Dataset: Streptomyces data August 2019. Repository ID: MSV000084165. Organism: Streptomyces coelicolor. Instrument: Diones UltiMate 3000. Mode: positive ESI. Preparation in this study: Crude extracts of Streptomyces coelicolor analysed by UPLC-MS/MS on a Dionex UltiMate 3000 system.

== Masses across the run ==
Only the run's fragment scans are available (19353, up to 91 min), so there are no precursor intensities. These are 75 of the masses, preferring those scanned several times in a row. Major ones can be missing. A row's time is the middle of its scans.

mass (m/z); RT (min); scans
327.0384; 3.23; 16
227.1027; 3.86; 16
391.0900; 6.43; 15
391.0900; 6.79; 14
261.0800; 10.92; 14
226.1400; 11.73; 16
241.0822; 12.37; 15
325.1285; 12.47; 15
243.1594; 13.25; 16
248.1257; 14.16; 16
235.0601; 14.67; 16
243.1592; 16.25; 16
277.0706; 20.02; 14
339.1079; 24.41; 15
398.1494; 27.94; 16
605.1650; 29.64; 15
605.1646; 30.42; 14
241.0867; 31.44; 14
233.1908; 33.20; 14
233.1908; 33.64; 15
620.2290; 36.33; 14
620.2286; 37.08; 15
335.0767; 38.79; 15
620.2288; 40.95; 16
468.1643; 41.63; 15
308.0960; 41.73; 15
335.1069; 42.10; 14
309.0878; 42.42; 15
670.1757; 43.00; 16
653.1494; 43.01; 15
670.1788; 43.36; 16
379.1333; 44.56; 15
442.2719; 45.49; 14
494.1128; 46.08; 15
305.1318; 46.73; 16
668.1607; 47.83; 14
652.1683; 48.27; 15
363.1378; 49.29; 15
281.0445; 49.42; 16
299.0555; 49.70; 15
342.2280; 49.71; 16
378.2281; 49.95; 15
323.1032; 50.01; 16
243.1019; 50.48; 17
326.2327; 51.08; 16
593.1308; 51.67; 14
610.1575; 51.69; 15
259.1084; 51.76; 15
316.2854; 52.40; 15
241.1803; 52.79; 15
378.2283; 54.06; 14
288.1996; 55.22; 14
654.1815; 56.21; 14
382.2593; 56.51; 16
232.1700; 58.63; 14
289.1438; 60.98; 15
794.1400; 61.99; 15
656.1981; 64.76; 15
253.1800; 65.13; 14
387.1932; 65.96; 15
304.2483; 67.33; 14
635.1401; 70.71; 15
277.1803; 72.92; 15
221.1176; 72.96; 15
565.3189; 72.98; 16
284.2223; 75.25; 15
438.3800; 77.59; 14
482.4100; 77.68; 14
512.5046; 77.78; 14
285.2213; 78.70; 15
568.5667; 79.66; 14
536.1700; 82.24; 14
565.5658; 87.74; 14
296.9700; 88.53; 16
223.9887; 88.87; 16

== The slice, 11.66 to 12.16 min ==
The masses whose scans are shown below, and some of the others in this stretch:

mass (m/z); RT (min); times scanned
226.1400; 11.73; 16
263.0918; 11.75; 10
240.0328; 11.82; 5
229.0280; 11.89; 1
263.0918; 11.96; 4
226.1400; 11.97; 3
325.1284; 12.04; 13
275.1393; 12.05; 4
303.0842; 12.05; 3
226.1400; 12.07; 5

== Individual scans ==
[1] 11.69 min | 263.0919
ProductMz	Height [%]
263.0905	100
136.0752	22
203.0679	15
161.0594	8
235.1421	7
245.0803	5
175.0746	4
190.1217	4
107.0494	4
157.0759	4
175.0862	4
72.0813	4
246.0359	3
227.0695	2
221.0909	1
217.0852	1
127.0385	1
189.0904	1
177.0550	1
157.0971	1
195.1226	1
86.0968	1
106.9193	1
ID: Best ion formula, uncertain: C14H15O5+.

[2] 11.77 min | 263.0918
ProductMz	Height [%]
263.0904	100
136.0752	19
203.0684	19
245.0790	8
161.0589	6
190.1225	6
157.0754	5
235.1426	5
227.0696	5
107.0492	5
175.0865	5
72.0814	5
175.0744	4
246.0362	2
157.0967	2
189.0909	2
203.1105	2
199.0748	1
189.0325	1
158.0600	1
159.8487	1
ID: Best ion formula, uncertain: C14H15O5+.

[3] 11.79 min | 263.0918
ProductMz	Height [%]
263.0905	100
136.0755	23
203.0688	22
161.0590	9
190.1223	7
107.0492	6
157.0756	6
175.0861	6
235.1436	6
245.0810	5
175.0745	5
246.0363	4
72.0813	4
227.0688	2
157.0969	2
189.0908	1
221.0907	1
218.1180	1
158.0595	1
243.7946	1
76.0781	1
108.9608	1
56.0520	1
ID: Best ion formula, uncertain: C14H15O5+.

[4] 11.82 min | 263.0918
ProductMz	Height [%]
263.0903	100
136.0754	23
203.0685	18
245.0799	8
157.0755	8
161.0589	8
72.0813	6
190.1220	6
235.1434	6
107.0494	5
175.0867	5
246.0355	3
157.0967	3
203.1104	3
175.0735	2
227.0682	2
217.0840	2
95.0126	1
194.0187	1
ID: Best ion formula, uncertain: C14H15O5+.

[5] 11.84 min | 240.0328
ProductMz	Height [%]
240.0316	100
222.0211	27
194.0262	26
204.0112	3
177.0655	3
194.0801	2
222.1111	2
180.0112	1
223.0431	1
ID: C10H10NO4S+; most likely C10H9NO4S as [M+H]+. No structure assigned. Estimated probability 0.94.
Fragment ions:
m/z 240.0316 C10H10NO4S+ (precursor)
m/z 222.0211 C10H8NO3S+ loss of H2O
m/z 204.0112 C10H6NO2S+ loss of 2 H2O
m/z 194.0262 C9H8NO2S+ loss of CH2O2
m/z 180.0112 C8H6NO2S+ loss of C2H4O2
Candidates for C10H9NO4S [M+H]+, with the chance of each:
3-(1,3-benzothiazol-2-yl)-2,3-dihydroxypropanoic acid, O=C(O)C(O)C(O)c1nc2ccccc2s1 (0.19)
something else (0.81)

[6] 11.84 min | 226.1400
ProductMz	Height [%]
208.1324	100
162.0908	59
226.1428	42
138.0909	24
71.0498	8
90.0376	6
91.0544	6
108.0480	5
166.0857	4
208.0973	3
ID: Unknown.

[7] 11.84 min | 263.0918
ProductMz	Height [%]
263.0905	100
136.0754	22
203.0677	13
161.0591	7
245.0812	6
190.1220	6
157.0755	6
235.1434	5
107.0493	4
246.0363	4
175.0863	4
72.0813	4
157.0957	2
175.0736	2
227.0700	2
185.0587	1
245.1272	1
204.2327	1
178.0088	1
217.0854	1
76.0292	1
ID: Best ion formula, uncertain: C14H15O5+.

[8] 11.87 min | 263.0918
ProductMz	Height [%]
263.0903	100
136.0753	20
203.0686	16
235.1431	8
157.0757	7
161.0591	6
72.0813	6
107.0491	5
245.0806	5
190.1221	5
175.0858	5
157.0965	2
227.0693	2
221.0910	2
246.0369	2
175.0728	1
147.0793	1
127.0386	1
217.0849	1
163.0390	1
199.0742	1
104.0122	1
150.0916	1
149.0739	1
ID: Best ion formula, uncertain: C14H15O5+.

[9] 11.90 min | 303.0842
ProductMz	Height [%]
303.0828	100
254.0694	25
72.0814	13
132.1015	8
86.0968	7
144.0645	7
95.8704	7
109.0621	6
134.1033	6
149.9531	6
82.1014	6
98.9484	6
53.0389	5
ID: Fragments with one fitting formula: 144.0645 C6H10NO3+, 86.0968 C5H12N+, 72.0814 C4H10N+, 53.0389 C4H5+.

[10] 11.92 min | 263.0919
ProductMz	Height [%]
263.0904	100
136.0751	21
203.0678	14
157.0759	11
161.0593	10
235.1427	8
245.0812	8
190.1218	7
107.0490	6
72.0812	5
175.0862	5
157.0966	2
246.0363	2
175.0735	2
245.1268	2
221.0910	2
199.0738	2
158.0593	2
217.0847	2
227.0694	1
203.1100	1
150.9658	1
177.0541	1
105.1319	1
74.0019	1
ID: Best ion formula, uncertain: C14H15O5+.

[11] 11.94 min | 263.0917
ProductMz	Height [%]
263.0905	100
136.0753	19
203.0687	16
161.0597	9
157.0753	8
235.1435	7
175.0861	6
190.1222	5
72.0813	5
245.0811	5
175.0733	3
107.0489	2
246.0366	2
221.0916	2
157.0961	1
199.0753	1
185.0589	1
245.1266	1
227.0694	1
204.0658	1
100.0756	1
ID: Best ion formula, uncertain: C14H15O5+.

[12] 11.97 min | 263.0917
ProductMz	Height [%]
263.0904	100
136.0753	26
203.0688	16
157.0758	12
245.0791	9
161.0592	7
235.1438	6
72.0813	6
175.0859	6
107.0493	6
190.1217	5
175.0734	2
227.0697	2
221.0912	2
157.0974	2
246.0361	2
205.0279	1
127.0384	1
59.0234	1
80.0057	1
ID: Best ion formula, uncertain: C14H15O5+.

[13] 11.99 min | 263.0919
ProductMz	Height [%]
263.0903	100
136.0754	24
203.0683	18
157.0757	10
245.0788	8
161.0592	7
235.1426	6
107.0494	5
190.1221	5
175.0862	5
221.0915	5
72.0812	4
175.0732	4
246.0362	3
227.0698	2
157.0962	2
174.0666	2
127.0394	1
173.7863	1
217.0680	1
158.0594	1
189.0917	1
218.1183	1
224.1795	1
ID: Best ion formula, uncertain: C14H15O5+.

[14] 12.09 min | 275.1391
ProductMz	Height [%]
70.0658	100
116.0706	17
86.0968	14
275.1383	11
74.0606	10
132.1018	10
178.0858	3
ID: Best ion formula, uncertain: C15H19N2O3+. Estimated probability 0.73.
Fragment ions:
m/z 275.1383 C15H19N2O3+ (precursor)
m/z 132.1018 C6H14NO2+
m/z 116.0706 C5H10NO2+
m/z 86.0968 C5H12N+
m/z 74.0606 C3H8NO+
m/z 70.0658 C4H8N+
Candidates for C15H18N2O3 [M+H]+, with the chance of each:
O=C(O)C1Cc2ccccc2CN1C(=O)C1CCCN1 (0.09)
O=C(NC1(C(=O)O)Cc2ccccc2C1)C1CCCN1 (in silico) (0.04)
something else (0.87)

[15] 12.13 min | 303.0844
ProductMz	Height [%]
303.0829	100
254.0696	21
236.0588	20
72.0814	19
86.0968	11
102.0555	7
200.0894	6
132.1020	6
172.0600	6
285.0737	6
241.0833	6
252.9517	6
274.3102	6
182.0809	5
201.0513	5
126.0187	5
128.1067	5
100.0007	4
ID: Precursor loses H2O to 285.0737. Fragments with one fitting formula: 132.1020 C6H14NO2+, 126.0187 C5H4NO3+, 102.0555 C4H8NO2+, 86.0968 C5H12N+, 72.0814 C4H10N+.

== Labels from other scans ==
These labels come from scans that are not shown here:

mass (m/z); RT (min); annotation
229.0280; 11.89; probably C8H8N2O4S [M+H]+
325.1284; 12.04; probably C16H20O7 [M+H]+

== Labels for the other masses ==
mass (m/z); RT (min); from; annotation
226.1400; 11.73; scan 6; unknown
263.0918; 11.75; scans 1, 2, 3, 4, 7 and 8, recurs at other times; tentatively C14H15O5+ (perhaps background, or a peak's tail)
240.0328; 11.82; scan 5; probably C10H9NO4S [M+H]+
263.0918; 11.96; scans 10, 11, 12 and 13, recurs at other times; tentatively C14H15O5+ (perhaps background, or a peak's tail)
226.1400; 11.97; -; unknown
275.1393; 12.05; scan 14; tentatively C15H19N2O3+
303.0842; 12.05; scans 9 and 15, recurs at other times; unknown (perhaps background, or a peak's tail)
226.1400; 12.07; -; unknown